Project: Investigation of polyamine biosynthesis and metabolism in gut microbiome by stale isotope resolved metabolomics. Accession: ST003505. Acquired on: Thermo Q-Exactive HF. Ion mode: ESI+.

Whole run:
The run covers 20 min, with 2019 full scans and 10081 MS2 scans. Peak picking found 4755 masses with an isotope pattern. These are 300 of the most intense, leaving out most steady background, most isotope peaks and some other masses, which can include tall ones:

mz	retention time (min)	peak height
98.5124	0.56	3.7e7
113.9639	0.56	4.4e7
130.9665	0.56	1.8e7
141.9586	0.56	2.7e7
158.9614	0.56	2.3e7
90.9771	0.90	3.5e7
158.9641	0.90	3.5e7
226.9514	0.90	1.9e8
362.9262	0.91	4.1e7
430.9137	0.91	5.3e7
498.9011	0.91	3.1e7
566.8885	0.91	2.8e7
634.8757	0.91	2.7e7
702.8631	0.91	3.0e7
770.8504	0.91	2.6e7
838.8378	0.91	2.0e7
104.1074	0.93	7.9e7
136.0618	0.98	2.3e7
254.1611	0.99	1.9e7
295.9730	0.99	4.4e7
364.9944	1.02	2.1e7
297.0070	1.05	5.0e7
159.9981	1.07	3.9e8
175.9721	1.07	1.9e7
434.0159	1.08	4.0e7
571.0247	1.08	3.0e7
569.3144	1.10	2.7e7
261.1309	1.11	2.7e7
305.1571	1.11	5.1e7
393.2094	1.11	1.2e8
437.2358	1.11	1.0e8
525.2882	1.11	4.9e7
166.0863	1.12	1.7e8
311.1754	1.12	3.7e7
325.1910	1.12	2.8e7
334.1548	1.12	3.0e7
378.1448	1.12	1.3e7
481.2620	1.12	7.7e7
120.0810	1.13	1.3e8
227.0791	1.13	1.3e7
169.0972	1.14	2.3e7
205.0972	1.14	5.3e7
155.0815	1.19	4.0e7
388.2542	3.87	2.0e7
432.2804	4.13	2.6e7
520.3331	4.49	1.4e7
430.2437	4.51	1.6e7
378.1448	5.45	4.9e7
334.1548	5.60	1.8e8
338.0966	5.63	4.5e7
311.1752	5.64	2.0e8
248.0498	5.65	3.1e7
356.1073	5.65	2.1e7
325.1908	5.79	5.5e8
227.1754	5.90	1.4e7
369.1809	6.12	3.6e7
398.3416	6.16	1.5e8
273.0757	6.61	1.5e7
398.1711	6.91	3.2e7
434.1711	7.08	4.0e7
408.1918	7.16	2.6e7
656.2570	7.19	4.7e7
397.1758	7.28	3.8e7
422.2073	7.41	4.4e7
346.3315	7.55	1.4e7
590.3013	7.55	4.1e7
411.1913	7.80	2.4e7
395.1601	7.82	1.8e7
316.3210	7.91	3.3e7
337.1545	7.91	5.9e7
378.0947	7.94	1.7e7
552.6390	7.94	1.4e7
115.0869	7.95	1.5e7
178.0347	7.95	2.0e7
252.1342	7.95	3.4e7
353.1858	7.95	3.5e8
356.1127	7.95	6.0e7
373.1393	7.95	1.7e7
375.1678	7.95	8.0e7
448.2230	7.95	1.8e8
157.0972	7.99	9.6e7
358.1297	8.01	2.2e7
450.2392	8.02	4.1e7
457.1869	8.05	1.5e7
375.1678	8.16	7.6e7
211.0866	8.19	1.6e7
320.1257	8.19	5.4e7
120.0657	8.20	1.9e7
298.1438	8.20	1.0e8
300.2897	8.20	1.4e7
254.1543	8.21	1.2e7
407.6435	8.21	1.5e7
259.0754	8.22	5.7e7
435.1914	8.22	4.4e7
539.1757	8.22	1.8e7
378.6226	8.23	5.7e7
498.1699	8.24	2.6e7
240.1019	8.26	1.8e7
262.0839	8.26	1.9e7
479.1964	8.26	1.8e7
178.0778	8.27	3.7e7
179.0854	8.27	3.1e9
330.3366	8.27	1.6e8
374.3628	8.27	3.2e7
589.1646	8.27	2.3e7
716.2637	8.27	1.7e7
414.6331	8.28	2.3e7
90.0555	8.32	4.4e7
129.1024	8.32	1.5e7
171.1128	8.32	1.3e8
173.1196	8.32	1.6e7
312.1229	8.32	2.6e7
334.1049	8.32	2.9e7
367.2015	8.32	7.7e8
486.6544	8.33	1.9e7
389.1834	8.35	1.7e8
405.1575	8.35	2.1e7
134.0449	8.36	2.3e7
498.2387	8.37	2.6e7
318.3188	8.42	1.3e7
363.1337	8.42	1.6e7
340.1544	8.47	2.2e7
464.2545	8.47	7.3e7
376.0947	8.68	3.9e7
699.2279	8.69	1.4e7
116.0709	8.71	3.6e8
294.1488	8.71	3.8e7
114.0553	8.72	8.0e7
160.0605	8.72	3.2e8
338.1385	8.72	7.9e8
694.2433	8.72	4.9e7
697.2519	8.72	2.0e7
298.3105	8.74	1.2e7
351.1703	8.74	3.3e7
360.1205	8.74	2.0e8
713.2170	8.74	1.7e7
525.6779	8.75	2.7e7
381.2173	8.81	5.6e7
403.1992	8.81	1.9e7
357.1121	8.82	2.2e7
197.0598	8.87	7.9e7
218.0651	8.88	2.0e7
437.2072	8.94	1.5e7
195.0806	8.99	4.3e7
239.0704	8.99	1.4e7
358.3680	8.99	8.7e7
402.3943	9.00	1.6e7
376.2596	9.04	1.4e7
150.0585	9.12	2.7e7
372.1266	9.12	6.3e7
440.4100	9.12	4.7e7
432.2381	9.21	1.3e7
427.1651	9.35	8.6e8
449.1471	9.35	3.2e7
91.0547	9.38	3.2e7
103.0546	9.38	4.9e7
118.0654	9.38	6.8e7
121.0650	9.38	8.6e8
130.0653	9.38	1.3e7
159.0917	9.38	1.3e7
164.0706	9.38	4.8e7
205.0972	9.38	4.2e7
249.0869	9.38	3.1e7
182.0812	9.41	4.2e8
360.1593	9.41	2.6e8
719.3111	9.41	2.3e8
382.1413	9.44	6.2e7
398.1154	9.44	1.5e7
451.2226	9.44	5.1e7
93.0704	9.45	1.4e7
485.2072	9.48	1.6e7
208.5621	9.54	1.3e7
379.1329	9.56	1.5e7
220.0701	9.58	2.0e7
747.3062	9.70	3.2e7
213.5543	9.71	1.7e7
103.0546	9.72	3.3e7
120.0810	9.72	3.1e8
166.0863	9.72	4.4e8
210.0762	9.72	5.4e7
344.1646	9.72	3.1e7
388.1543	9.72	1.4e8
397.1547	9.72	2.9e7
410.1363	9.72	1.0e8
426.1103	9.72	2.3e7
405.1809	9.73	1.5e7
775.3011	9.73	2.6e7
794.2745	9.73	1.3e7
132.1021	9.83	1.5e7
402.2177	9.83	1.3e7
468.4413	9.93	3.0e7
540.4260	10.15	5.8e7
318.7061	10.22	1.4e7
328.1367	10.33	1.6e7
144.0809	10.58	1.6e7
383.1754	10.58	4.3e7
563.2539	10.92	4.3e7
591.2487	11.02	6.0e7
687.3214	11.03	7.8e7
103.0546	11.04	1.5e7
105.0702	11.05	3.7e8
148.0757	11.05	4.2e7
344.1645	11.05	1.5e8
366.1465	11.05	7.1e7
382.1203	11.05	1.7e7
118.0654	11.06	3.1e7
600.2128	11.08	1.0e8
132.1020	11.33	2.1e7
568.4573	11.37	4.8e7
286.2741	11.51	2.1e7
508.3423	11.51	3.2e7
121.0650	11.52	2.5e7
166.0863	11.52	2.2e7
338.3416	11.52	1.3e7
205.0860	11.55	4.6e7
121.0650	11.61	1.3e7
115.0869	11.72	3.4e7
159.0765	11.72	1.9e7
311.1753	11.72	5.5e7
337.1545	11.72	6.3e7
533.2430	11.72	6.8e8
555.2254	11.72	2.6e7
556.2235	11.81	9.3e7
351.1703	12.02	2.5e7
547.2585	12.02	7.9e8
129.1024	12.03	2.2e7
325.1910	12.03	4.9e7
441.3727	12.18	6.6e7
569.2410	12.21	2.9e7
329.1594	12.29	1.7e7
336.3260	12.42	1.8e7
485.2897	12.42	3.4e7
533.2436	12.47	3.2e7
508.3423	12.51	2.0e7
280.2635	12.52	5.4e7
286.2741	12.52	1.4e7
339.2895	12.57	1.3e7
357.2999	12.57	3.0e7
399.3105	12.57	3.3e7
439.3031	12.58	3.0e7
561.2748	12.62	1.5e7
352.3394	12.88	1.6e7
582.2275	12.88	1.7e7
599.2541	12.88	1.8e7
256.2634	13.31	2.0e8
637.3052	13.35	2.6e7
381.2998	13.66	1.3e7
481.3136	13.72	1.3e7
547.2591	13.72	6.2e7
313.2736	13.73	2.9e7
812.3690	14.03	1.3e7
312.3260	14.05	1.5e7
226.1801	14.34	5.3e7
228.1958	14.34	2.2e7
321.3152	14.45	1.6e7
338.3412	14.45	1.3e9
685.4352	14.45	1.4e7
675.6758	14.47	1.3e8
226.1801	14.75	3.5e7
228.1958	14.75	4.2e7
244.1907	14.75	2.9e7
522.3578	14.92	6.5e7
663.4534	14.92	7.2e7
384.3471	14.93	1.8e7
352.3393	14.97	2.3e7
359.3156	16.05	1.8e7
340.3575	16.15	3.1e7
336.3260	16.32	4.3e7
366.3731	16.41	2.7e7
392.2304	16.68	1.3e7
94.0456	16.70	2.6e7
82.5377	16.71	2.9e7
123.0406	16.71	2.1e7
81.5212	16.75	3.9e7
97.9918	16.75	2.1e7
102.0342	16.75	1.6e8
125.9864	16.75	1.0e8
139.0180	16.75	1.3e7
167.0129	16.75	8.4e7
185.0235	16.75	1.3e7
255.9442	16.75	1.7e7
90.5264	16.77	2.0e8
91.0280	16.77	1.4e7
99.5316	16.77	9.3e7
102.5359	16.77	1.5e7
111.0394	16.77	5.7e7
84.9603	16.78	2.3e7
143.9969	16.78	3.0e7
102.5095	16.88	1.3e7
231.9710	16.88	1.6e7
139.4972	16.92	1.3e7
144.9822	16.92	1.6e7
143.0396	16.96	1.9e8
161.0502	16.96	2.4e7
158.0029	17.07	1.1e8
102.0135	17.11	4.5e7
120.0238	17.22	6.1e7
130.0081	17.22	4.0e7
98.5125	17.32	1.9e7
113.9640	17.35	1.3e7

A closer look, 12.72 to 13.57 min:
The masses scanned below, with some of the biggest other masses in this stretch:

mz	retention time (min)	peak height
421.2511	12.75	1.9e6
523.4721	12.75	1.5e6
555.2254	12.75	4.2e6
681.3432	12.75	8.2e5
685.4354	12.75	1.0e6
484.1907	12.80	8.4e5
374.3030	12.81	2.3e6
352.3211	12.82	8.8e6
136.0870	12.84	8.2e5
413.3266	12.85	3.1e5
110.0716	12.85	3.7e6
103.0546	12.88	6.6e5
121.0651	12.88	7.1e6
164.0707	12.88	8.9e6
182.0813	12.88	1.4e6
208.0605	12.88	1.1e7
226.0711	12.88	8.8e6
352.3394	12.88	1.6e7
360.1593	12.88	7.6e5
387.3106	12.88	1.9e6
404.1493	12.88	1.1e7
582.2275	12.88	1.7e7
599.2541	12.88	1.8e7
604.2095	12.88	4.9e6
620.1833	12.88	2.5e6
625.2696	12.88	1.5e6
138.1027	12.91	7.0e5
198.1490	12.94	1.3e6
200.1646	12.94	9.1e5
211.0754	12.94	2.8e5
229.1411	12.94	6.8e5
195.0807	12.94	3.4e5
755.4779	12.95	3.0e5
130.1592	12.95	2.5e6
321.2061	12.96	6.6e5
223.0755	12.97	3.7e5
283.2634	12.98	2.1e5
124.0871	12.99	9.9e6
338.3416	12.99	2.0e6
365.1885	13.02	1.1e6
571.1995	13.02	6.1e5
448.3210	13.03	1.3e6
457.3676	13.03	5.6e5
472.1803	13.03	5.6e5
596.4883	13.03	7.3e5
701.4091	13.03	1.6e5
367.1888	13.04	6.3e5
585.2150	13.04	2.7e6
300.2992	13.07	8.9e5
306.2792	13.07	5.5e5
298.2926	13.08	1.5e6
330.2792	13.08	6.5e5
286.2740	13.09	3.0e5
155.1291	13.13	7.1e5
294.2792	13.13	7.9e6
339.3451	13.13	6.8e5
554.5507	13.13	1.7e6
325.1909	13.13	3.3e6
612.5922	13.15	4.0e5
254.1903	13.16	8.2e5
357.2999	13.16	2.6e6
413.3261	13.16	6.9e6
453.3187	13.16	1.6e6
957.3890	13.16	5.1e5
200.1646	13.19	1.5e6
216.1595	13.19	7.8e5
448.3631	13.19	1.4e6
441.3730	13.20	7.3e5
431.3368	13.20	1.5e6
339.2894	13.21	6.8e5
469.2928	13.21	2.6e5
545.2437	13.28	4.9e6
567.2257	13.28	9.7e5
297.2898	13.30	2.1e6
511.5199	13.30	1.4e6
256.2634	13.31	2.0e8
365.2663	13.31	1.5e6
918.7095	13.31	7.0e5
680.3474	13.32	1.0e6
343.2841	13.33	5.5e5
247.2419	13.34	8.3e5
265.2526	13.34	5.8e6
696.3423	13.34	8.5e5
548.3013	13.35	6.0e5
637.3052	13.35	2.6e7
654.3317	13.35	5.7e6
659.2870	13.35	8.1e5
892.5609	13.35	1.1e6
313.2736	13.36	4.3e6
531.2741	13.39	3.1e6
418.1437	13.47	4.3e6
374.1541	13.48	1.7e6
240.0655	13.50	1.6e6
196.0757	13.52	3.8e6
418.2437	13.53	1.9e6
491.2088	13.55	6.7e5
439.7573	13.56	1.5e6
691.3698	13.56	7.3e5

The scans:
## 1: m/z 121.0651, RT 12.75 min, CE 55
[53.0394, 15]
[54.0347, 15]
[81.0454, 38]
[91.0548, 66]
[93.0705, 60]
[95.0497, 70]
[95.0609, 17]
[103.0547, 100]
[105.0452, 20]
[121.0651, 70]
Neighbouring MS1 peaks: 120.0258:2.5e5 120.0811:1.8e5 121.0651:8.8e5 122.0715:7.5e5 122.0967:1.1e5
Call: The ion is C8H9O+. May be an in-source fragment.
Annotated peaks: 121.0651 = precursor; 103.0547 = C8H7+ (H2O lost); 95.0497 = C6H7O+ (C2H2 lost); 93.0705 = C7H9+ (CO lost); 91.0548 = C7H7+ (CH2O lost); 53.0394 = C4H5+ (C4H4O lost)

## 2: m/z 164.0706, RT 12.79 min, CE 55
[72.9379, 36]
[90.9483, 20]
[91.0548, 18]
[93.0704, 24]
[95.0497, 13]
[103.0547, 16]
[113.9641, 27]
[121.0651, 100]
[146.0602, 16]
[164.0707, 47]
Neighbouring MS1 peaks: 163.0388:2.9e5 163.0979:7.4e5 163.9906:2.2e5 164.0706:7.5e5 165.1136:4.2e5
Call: Ion C9H10NO2+, likely [M+H]+ of C9H9NO2; structure open.
Candidates for C9H9NO2 [M+H]+, with the chance of each: 4-(2-isocyanatoethyl)phenol, O=C=NCCc1ccc(O)cc1 (0.13); something else (0.87)
Annotated peaks: 164.0707 = precursor; 146.0602 = C9H8NO+ (H2O lost); 121.0651 = C8H9O+ (HNCO lost); 103.0547 = C8H7+ (CH3NO2 lost); 95.0497 = C6H7O+ (C3H3NO lost); 93.0704 = C7H9+ (C2HNO2 lost); 91.0548 = C7H7+ (C2H3NO2 lost)

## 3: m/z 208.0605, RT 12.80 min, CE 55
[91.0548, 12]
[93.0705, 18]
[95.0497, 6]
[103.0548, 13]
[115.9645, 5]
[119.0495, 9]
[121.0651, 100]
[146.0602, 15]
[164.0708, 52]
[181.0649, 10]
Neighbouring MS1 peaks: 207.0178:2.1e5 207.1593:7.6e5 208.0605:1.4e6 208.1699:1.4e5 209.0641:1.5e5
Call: The ion is C10H10NO4+.
Annotated peaks: 164.0708 = C9H10NO2+ (CO2 lost); 146.0602 = C9H8NO+ (CH2O3 lost); 121.0651 = C8H9O+ (C2HNO3 lost); 119.0495 = C8H7O+ (C2H3NO3 lost); 103.0548 = C8H7+ (C2H3NO4 lost); 95.0497 = C6H7O+ (C4H3NO3 lost); 93.0705 = C7H9+ (C3HNO4 lost); 91.0548 = C7H7+ (C3H3NO4 lost)

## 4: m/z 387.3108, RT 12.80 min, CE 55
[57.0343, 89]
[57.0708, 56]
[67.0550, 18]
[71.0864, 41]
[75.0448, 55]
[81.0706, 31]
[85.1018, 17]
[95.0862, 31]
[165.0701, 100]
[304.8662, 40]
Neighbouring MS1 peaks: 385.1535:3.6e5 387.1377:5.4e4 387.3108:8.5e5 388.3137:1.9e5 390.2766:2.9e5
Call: The ion is C22H43O5+. Class: Glycerolipids.
Annotated peaks: 95.0862 = C7H11+; 85.1018 = C6H13+; 81.0706 = C6H9+; 75.0448 = C3H7O2+; 71.0864 = C5H11+; 67.0550 = C5H7+; 57.0708 = C4H9+; 57.0343 = C3H5O+

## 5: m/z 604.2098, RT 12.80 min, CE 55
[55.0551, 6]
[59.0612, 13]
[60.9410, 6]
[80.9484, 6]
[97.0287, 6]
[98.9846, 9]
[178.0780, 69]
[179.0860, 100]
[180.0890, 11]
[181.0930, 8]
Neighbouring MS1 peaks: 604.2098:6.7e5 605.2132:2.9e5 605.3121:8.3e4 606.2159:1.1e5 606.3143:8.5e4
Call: Ion C38H31NNaO5+, likely [M+Na]+ of C38H31NO5; structure open. This ion alone may not settle the call.
Annotated peaks: 179.0860 = C14H11+; 178.0780 = C14H10+•; 97.0287 = C5H5O2+; 55.0551 = C4H7+

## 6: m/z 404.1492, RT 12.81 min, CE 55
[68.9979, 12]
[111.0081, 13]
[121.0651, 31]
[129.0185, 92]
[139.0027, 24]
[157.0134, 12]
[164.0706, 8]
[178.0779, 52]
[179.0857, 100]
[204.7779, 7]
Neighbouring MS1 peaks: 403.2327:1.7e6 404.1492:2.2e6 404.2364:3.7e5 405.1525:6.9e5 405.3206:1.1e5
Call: Ion formula probably C24H22NO5+.
Annotated peaks: 179.0857 = C14H11+; 178.0779 = C14H10+•; 164.0706 = C9H10NO2+; 157.0134 = C6H5O5+; 129.0185 = C5H5O4+; 121.0651 = C8H9O+; 111.0081 = C5H3O3+; 68.9979 = C3HO2+

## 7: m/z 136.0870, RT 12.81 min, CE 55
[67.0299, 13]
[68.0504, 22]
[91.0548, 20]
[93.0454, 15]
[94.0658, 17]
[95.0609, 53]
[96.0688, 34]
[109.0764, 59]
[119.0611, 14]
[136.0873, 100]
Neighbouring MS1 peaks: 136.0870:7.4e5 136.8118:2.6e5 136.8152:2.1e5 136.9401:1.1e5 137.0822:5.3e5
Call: The ion is C7H10N3+.
Annotated peaks: 136.0873 = precursor; 119.0611 = C7H7N2+ (NH3 lost); 109.0764 = C6H9N2+ (HCN lost); 95.0609 = C5H7N2+ (C2H3N lost); 94.0658 = C6H8N+ (CH2N2 lost); 93.0454 = C5H5N2+ (C2H5N lost); 68.0504 = C4H6N+ (C3H4N2 lost); 67.0299 = C3H3N2+ (C4H7N lost)

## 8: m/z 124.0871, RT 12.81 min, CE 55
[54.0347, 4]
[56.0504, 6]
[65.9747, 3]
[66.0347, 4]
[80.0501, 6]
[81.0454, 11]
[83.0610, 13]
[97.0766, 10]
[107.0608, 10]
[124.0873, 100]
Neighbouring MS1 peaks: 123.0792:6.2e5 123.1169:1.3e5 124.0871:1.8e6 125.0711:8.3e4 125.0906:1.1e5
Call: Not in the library, but it fragments like 5-methylcytosine (Cc1cnc(=O)[nH]c1N) offset by -1.9793 = +CH2 -O. That gives C6H9N3 ([M+H]+). The link is tentative.
Annotated peaks: 124.0873 = precursor; 107.0608 = C6H7N2+ (NH3 lost); 83.0610 = C4H7N2+ (C2H3N lost); 81.0454 = C4H5N2+ (C2H5N lost); 80.0501 = C5H6N+ (CH4N2 lost); 66.0347 = C4H4N+ (C2H6N2 lost); 56.0504 = C3H6N+ (C3H4N2 lost); 54.0347 = C3H4N+ (C3H6N2 lost)

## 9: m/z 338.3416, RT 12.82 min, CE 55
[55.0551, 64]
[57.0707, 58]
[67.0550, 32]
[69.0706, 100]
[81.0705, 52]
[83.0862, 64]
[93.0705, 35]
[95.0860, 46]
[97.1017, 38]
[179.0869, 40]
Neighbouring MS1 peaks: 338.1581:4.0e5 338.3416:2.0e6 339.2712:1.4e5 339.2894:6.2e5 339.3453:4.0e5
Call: A weak lead: FA 22:1 amide, C22H43NO, [M+H]+.
Annotated peaks: 97.1017 = C7H13+; 95.0860 = C7H11+; 93.0705 = C7H9+; 83.0862 = C6H11+; 81.0705 = C6H9+; 69.0706 = C5H9+; 67.0550 = C5H7+; 57.0707 = C4H9+; 55.0551 = C4H7+

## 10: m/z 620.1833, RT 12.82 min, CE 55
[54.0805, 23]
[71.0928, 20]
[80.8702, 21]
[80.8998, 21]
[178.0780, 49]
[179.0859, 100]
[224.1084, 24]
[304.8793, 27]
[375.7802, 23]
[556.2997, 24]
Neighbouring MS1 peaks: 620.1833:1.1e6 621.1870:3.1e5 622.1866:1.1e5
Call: Elutes with scan 5, and the two masses fit one molecule, C38H31NO5, as [M+Na]+ there and [M+K]+ here. That would make the ion C38H31KNO5+.
Annotated peaks: 224.1084 = C15H14NO+; 179.0859 = C14H11+; 178.0780 = C14H10+•

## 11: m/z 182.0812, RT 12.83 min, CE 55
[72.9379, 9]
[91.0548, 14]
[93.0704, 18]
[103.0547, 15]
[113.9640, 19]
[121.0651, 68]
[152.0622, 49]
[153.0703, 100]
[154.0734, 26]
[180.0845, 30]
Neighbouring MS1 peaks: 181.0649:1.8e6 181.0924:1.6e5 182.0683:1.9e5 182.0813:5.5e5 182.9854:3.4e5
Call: The ion is C9H12NO3+.

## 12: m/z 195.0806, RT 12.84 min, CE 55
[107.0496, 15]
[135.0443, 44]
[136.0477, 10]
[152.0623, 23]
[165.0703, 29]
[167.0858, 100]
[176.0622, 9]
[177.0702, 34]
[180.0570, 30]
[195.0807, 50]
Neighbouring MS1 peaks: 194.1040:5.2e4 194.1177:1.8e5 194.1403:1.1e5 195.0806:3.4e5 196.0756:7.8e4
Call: The ion is C14H11O+.
Annotated peaks: 195.0807 = precursor; 180.0570 = C13H8O+•; 177.0702 = C14H9+ (H2O lost); 167.0858 = C13H11+ (CO lost); 165.0703 = C13H9+ (CH2O lost); 152.0623 = C12H8+•; 107.0496 = C7H7O+ (C7H4 lost)

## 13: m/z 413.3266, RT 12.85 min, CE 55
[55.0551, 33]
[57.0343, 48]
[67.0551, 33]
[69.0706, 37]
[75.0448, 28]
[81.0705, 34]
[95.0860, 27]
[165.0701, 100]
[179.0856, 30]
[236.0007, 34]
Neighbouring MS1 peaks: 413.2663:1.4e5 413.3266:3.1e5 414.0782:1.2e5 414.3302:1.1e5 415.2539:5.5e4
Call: The ion is C24H45O5+. Class: Glycerolipids.
Annotated peaks: 95.0860 = C7H11+; 81.0705 = C6H9+; 75.0448 = C3H7O2+; 69.0706 = C5H9+; 67.0551 = C5H7+; 57.0343 = C3H5O+; 55.0551 = C4H7+

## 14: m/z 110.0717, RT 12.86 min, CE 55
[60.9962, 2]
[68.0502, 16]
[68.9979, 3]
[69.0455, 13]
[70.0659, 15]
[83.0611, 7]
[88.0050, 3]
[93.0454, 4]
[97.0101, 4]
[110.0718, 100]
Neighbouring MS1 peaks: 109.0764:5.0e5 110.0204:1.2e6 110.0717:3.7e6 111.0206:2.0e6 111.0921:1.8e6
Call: The ion is C5H8N3+.
Annotated peaks: 110.0718 = precursor; 93.0454 = C5H5N2+ (NH3 lost); 83.0611 = C4H7N2+ (HCN lost); 70.0659 = C4H8N+ (CN2 lost); 69.0455 = C3H5N2+ (C2H3N lost); 68.0502 = C4H6N+ (CH2N2 lost)

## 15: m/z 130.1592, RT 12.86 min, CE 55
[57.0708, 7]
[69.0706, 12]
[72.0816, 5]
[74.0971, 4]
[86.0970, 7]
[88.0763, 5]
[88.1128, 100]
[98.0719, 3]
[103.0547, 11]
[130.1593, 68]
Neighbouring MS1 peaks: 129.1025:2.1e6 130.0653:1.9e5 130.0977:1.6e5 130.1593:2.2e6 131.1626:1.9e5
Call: The ion is C8H20N+. Class: Organonitrogen compounds.
Annotated peaks: 130.1593 = precursor; 88.1128 = C5H14N+ (C3H6 lost); 86.0970 = C5H12N+ (C3H8 lost); 74.0971 = C4H12N+ (C4H8 lost); 72.0816 = C4H10N+ (C4H10 lost); 69.0706 = C5H9+; 57.0708 = C4H9+ (C4H11N lost)

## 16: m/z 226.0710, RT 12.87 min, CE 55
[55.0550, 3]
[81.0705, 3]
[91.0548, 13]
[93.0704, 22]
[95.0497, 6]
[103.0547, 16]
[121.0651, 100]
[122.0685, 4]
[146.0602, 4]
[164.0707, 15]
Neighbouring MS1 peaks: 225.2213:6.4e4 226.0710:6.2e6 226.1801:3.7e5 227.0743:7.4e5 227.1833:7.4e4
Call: Ion formula probably C10H12NO5+.
Annotated peaks: 164.0707 = C9H10NO2+ (CH2O3 lost); 121.0651 = C8H9O+ (C2H3NO4 lost); 103.0547 = C8H7+ (C2H5NO5 lost); 95.0497 = C6H7O+ (C4H5NO4 lost); 93.0704 = C7H9+ (C3H3NO5 lost); 91.0548 = C7H7+ (C3H5NO5 lost)

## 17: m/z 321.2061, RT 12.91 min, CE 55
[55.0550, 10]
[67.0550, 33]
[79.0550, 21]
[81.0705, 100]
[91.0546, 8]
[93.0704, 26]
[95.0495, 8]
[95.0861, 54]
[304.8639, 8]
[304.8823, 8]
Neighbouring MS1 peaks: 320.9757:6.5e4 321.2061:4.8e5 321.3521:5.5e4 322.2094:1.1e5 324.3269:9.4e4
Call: The ion is C19H29O4+. Class: Prenol lipids.
Annotated peaks: 95.0861 = C7H11+; 95.0495 = C6H7O+; 93.0704 = C7H9+; 91.0546 = C7H7+; 81.0705 = C6H9+; 79.0550 = C6H7+; 67.0550 = C5H7+; 55.0550 = C4H7+

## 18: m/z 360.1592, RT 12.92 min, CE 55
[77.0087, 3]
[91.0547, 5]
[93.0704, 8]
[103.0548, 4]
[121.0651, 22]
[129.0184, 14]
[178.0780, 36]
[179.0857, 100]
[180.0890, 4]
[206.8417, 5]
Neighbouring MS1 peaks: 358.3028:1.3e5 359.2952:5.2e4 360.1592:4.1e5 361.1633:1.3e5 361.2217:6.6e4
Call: The ion is C23H22NO3+. Class: Fluorenes.
Annotated peaks: 179.0857 = C14H11+ (C9H11NO3 lost); 178.0780 = C14H10+•; 121.0651 = C8H9O+; 103.0548 = C8H7+; 93.0704 = C7H9+; 91.0547 = C7H7+

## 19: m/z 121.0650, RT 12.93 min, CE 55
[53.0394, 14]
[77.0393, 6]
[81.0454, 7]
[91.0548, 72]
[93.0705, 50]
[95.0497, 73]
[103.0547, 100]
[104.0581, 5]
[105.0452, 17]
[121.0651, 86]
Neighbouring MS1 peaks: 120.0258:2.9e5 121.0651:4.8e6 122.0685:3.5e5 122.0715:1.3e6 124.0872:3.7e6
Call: The ion is C8H9O+.
Annotated peaks: 121.0651 = precursor; 103.0547 = C8H7+ (H2O lost); 95.0497 = C6H7O+ (C2H2 lost); 93.0705 = C7H9+ (CO lost); 91.0548 = C7H7+ (CH2O lost); 77.0393 = C6H5+ (C2H4O lost); 53.0394 = C4H5+ (C4H4O lost)

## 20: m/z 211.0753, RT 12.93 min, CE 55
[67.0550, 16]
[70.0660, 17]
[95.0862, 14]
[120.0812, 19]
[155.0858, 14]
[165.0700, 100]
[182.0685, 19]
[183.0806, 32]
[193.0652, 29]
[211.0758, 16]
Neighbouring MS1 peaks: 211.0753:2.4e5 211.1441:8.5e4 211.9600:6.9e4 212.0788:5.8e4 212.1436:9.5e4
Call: Precursor loses H2O to 193.0652, CO to 183.0806, CH2O2 to 165.0700. By mass alone: 155.0858 C12H11+, 120.0812 C8H10N+.

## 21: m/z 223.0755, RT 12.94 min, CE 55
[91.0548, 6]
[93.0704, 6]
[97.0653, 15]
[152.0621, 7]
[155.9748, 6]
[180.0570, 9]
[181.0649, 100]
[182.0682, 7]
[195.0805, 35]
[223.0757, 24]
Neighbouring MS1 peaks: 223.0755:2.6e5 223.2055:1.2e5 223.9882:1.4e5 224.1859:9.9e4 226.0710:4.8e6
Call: The ion is C15H11O2+.
Annotated peaks: 223.0757 = precursor; 195.0805 = C14H11O+ (CO lost); 181.0649 = C13H9O+ (C2H2O lost); 91.0548 = C7H7+ (C8H4O2 lost)

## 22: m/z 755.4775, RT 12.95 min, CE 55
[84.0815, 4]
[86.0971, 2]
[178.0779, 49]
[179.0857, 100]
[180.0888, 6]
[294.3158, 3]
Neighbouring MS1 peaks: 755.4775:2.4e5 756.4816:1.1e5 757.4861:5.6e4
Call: Not annotated.

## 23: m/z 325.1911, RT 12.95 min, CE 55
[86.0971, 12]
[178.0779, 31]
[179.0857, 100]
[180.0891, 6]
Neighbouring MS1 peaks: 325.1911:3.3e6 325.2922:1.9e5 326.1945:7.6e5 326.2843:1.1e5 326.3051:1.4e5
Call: The ion is C20H25N2O2+. Class: Fluorenes.
Annotated peaks: 179.0857 = C14H11+ (C6H14N2O2 lost); 178.0779 = C14H10+•; 86.0971 = C5H12N+

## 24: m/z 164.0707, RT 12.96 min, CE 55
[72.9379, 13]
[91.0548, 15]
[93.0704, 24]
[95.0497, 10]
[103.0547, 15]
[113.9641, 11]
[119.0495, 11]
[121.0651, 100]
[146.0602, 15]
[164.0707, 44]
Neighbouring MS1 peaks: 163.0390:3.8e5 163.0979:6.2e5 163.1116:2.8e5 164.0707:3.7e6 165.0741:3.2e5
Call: Appears at about the same time as scan 3, which has this ion among its fragments, so it may be a piece formed before the scan. Without that clue: The ion is C9H10NO2+.
Annotated peaks: 164.0707 = precursor; 146.0602 = C9H8NO+ (H2O lost); 121.0651 = C8H9O+ (HNCO lost); 119.0495 = C8H7O+ (CH3NO lost); 103.0547 = C8H7+ (CH3NO2 lost); 95.0497 = C6H7O+ (C3H3NO lost); 93.0704 = C7H9+ (C2HNO2 lost); 91.0548 = C7H7+ (C2H3NO2 lost)

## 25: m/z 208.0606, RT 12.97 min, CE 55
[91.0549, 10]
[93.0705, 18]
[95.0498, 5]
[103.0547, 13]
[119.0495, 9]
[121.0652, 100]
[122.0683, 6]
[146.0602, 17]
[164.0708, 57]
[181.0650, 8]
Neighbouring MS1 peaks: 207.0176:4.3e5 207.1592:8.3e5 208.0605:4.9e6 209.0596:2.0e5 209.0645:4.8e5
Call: The ion is C10H10NO4+.
Annotated peaks: 164.0708 = C9H10NO2+ (CO2 lost); 146.0602 = C9H8NO+ (CH2O3 lost); 121.0652 = C8H9O+ (C2HNO3 lost); 119.0495 = C8H7O+ (C2H3NO3 lost); 103.0547 = C8H7+ (C2H3NO4 lost); 95.0498 = C6H7O+ (C4H3NO3 lost); 93.0705 = C7H9+ (C3HNO4 lost); 91.0549 = C7H7+ (C3H3NO4 lost)

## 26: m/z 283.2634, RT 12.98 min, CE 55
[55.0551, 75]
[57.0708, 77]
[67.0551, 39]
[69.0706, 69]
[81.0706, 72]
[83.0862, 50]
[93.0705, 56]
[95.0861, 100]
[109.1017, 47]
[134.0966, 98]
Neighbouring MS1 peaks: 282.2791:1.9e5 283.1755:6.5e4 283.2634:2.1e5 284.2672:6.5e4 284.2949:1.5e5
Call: The ion is C18H35O2+.
Annotated peaks: 109.1017 = C8H13+ (C10H22O2 lost); 95.0861 = C7H11+ (C11H24O2 lost); 93.0705 = C7H9+; 83.0862 = C6H11+; 81.0706 = C6H9+; 69.0706 = C5H9+; 67.0551 = C5H7+; 57.0708 = C4H9+; 55.0551 = C4H7+

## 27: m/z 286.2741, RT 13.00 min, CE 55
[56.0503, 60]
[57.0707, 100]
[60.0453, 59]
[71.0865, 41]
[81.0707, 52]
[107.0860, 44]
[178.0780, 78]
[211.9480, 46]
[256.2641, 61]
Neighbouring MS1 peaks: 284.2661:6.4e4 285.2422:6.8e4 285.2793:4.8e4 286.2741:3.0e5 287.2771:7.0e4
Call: The ion is C17H36NO2+.
Annotated peaks: 256.2641 = C16H34NO+ (CH2O lost); 107.0860 = C8H11+; 81.0707 = C6H9+; 71.0865 = C5H11+; 60.0453 = C2H6NO+; 57.0707 = C4H9+; 56.0503 = C3H6N+

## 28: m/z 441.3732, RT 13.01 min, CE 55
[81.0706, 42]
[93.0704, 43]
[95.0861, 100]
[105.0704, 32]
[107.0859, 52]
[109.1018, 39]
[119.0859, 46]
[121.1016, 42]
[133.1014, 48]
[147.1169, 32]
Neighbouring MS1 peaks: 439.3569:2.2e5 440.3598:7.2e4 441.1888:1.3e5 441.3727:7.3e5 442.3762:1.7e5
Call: Ion C30H49O2+, likely [M+H]+ of C30H48O2; structure open. Class: Prenol lipids.
Candidates for C30H48O2 [M+H]+, with the chance of each: allobetulone, CC1(C)CCC23CCC4(C)C(CCC5C6(C)CCC(=O)C(C)(C)C6CCC54C)C2C1OC3 (0.08); Canophyllal, CC1C(=O)CCC2C1(C)CCC1C2(C)CCC2(C)C3CC(C)(C)CCC3(C=O)CCC12C (0.06); something else (0.86)
Annotated peaks: 147.1169 = C11H15+; 133.1014 = C10H13+; 121.1016 = C9H13+; 119.0859 = C9H11+; 109.1018 = C8H13+; 107.0859 = C8H11+; 105.0704 = C8H9+; 95.0861 = C7H11+; 93.0704 = C7H9+; 81.0706 = C6H9+

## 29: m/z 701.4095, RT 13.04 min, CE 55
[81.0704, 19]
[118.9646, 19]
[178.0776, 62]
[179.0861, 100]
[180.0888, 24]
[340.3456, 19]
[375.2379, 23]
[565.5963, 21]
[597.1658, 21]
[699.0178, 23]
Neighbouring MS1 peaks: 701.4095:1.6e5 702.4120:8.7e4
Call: Ion C42H63KO4P+, likely [M+K]+ of C42H63O4P; structure open. Class: Organic phosphoric acids and derivatives. This ion alone may not settle the call.
Annotated peaks: 179.0861 = C14H11+; 178.0776 = C14H10+•; 81.0704 = C6H9+

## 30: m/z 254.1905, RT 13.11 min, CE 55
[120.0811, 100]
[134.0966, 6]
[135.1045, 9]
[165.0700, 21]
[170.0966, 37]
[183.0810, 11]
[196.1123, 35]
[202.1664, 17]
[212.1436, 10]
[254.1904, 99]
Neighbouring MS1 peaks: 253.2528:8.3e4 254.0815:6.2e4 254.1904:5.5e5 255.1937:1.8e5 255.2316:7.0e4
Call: The ion is C18H24N+.
Annotated peaks: 254.1904 = precursor; 212.1436 = C15H18N+ (C3H6 lost); 196.1123 = C14H14N+ (C4H10 lost); 170.0966 = C12H12N+ (C6H12 lost); 134.0966 = C9H12N+ (C9H12 lost); 120.0811 = C8H10N+ (C10H14 lost)

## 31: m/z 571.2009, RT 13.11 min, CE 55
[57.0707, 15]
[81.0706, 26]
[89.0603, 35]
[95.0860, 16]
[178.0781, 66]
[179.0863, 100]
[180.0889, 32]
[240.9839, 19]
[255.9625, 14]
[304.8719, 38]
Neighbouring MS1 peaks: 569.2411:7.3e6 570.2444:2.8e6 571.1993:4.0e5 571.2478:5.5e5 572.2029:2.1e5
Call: By mass alone: 95.0860 C7H11+, 89.0603 C4H9O2+, 81.0706 C6H9+. The spectrum may be mixed.

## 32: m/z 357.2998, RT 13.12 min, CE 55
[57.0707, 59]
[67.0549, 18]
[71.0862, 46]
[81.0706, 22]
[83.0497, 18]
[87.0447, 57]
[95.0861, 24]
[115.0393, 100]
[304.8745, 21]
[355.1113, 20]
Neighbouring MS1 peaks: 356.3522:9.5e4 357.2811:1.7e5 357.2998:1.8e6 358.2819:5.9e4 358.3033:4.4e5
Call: Ion C21H41O4+, likely [M+H]+ of C21H40O4; structure open. Class: Fatty Acyls.
Annotated peaks: 115.0393 = C5H7O3+; 95.0861 = C7H11+; 87.0447 = C4H7O2+; 83.0497 = C5H7O+; 81.0706 = C6H9+; 71.0862 = C5H11+; 67.0549 = C5H7+; 57.0707 = C4H9+

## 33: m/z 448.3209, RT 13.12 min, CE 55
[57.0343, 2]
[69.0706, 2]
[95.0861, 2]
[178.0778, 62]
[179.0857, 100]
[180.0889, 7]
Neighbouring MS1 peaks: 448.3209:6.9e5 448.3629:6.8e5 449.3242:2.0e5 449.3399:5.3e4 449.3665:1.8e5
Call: Ion formula probably C30H42NO2+.
Annotated peaks: 179.0857 = C14H11+; 178.0778 = C14H10+•

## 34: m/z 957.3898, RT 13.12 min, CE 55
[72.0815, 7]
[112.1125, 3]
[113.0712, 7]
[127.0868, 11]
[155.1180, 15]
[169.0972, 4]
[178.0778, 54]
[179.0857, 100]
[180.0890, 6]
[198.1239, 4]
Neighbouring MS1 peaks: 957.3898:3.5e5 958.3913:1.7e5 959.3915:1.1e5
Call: By mass alone: 127.0868 C6H11N2O+, 113.0712 C5H9N2O+, 72.0815 C4H10N+.

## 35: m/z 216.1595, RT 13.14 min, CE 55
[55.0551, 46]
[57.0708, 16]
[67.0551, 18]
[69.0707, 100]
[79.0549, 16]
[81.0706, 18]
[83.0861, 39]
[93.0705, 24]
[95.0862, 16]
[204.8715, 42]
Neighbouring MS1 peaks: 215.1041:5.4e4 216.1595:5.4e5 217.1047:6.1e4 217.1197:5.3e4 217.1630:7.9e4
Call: The ion is C11H22NO3+.
Annotated peaks: 95.0862 = C7H11+ (C4H11NO3 lost); 93.0705 = C7H9+; 83.0861 = C6H11+ (C5H11NO3 lost); 81.0706 = C6H9+ (C5H13NO3 lost); 79.0549 = C6H7+; 69.0707 = C5H9+ (C6H13NO3 lost); 67.0551 = C5H7+ (C6H15NO3 lost); 57.0708 = C4H9+ (C7H13NO3 lost); 55.0551 = C4H7+ (C7H15NO3 lost)

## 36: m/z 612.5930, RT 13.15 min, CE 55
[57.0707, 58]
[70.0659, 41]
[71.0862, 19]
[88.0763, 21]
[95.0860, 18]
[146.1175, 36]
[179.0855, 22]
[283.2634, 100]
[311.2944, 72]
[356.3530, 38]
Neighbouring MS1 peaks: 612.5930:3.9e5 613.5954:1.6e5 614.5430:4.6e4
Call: The ion is C38H78NO4+.
Annotated peaks: 356.3530 = C22H46NO2+; 283.2634 = C18H35O2+; 95.0860 = C7H11+; 71.0862 = C5H11+; 57.0707 = C4H9+

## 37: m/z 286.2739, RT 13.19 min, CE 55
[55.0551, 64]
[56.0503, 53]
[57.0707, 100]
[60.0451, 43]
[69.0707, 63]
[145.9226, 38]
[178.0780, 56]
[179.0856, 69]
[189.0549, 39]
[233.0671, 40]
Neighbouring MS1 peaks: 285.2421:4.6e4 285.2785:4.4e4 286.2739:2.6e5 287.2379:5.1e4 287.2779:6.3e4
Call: Ion formula probably C17H36NO2+.
Annotated peaks: 69.0707 = C5H9+; 57.0707 = C4H9+; 55.0551 = C4H7+

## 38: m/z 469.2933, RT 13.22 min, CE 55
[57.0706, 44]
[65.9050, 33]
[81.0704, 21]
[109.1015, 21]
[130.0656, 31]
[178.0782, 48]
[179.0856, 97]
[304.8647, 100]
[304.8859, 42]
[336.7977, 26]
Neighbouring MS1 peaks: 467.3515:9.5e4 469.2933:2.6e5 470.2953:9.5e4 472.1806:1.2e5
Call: Ion formula probably C24H46KO6+. This ion alone may not settle the call. Much of the strong signal is not assigned to this ion.

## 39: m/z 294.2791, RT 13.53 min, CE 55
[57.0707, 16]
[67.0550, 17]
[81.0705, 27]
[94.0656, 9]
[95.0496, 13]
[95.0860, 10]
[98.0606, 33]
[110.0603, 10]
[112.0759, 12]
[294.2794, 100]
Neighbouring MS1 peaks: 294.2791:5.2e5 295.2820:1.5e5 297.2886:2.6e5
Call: The ion is C19H36NO+.
Annotated peaks: 294.2794 = precursor; 112.0759 = C6H10NO+ (C13H26 lost); 110.0603 = C6H8NO+ (C13H28 lost); 98.0606 = C5H8NO+ (C14H28 lost); 95.0860 = C7H11+ (C12H25NO lost); 95.0496 = C6H7O+ (C13H29N lost); 94.0656 = C6H8N+; 81.0705 = C6H9+; 67.0550 = C5H7+; 57.0707 = C4H9+

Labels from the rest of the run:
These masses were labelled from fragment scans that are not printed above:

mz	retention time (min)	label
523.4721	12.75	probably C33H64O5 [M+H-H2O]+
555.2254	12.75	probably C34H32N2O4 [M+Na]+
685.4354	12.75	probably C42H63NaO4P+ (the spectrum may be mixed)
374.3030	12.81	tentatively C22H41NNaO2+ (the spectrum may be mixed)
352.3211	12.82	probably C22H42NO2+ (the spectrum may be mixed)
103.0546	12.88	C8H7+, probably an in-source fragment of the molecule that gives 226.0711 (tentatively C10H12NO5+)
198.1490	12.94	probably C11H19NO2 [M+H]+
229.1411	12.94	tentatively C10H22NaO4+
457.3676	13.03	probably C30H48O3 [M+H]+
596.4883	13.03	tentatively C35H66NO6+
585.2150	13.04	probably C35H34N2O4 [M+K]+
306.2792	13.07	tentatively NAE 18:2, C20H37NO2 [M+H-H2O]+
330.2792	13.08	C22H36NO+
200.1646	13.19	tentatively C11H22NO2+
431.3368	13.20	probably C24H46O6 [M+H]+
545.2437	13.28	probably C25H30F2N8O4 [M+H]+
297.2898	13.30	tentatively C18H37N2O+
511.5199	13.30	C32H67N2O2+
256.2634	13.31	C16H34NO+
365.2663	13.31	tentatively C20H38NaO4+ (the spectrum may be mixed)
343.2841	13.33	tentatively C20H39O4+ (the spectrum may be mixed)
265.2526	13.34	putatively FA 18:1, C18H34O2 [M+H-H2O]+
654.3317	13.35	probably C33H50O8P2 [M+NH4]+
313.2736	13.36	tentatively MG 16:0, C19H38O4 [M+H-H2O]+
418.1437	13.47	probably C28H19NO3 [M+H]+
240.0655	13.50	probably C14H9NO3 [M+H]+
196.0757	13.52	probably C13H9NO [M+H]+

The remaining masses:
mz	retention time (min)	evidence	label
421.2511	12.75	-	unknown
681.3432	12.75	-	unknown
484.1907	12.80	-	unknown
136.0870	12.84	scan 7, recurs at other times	C7H10N3+ (perhaps background, or a peak's tail)
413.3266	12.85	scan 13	C24H45O5+
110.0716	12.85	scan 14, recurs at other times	C5H8N3+ (perhaps background, or a peak's tail)
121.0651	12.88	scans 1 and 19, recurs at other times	C8H9O+ (perhaps background, or a peak's tail)
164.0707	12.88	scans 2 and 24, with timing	C9H10NO2+, probably an in-source fragment of the molecule that gives 226.0711 (tentatively C10H12NO5+)
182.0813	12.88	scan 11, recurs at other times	probably C9H12NO3+ (perhaps background, or a peak's tail)
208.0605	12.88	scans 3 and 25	C10H10NO4+
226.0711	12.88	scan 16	tentatively C10H12NO5+
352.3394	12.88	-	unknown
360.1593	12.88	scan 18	C23H22NO3+
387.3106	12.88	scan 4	C22H43O5+
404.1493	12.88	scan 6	tentatively C24H22NO5+
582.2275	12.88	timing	probably [M+H]+ of the molecule that gives 604.2095 (C38H31NO5)
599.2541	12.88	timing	probably [M+NH4]+ of the molecule that gives 604.2095 (C38H31NO5)
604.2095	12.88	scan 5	probably C38H31NO5 [M+Na]+
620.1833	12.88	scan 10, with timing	probably [M+K]+ of the molecule that gives 604.2095 (C38H31NO5)
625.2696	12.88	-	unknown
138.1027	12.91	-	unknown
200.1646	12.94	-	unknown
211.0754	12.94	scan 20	unknown
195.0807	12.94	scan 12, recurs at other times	C14H11O+ (perhaps background, or a peak's tail)
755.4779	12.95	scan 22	unknown
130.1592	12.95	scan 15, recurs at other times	C8H20N+ (perhaps background, or a peak's tail)
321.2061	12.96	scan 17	C19H29O4+
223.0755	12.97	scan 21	C15H11O2+
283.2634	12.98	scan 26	C18H35O2+
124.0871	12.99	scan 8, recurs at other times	probably C6H9N3 [M+H]+ (perhaps background, or a peak's tail)
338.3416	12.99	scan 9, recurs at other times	tentatively FA 22:1 amide, C22H43NO [M+H]+, usually a lab contaminant (perhaps background, or a peak's tail)
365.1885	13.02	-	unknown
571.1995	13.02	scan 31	unknown
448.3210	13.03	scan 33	tentatively C30H42NO2+
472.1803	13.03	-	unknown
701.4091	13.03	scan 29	probably C42H63O4P [M+K]+
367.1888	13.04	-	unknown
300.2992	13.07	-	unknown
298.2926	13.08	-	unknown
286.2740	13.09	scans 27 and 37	C17H36NO2+
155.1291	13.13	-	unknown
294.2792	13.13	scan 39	C19H36NO+
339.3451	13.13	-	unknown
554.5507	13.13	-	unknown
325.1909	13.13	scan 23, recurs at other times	C20H25N2O2+ (perhaps background, or a peak's tail)
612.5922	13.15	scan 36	C38H78NO4+
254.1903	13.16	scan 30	C18H24N+
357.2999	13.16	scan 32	probably C21H40O4 [M+H]+
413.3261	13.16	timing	probably [M+H-H2O]+ of the molecule that gives 431.3368 (C24H46O6)
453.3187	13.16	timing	probably [M+Na]+ of the molecule that gives 431.3368 (C24H46O6)
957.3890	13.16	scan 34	unknown
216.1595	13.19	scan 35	C11H22NO3+
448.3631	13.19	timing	probably [M+NH4]+ of the molecule that gives 431.3368 (C24H46O6)
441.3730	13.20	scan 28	probably C30H48O2 [M+H]+
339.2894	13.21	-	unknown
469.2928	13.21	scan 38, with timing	probably [M+K]+ of the molecule that gives 431.3368 (C24H46O6)
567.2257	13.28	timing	probably [M+Na]+ of the molecule that gives 545.2437 (C25H30F2N8O4)
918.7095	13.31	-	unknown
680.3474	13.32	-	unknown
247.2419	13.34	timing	probably [M+H-2H2O]+ of the molecule that gives 265.2526 (putatively FA 18:1)
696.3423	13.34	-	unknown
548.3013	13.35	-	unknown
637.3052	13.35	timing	probably [M+H]+ of the molecule that gives 654.3317 (C33H50O8P2)
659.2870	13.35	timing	probably [M+Na]+ of the molecule that gives 654.3317 (C33H50O8P2)
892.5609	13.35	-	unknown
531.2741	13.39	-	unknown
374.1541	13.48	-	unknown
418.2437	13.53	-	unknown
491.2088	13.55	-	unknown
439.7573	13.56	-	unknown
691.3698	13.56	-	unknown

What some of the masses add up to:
- At 12.88 min, 4 masses probably come from one molecule, C38H31NO5: 604.2095 [M+Na]+, 582.2275 [M+H]+, 599.2541 [M+NH4]+ and 620.1833 [M+K]+.
- At 13.20 min, 5 masses probably come from one molecule, C24H46O6: 431.3368 [M+H]+, 453.3187 [M+Na]+, 448.3631 [M+NH4]+, 469.2928 [M+K]+ and 413.3261 [M+H-H2O]+.
- At 13.28 min, 2 masses probably come from one molecule, C25H30F2N8O4: 545.2437 [M+H]+ and 567.2257 [M+Na]+.
- At 13.34 min, 2 masses probably come from one molecule, putatively FA 18:1 (C18H34O2): 265.2526 [M+H-H2O]+ and 247.2419 [M+H-2H2O]+.
- At 13.35 min, 3 masses probably come from one molecule, C33H50O8P2: 654.3317 [M+NH4]+, 637.3052 [M+H]+ and 659.2870 [M+Na]+.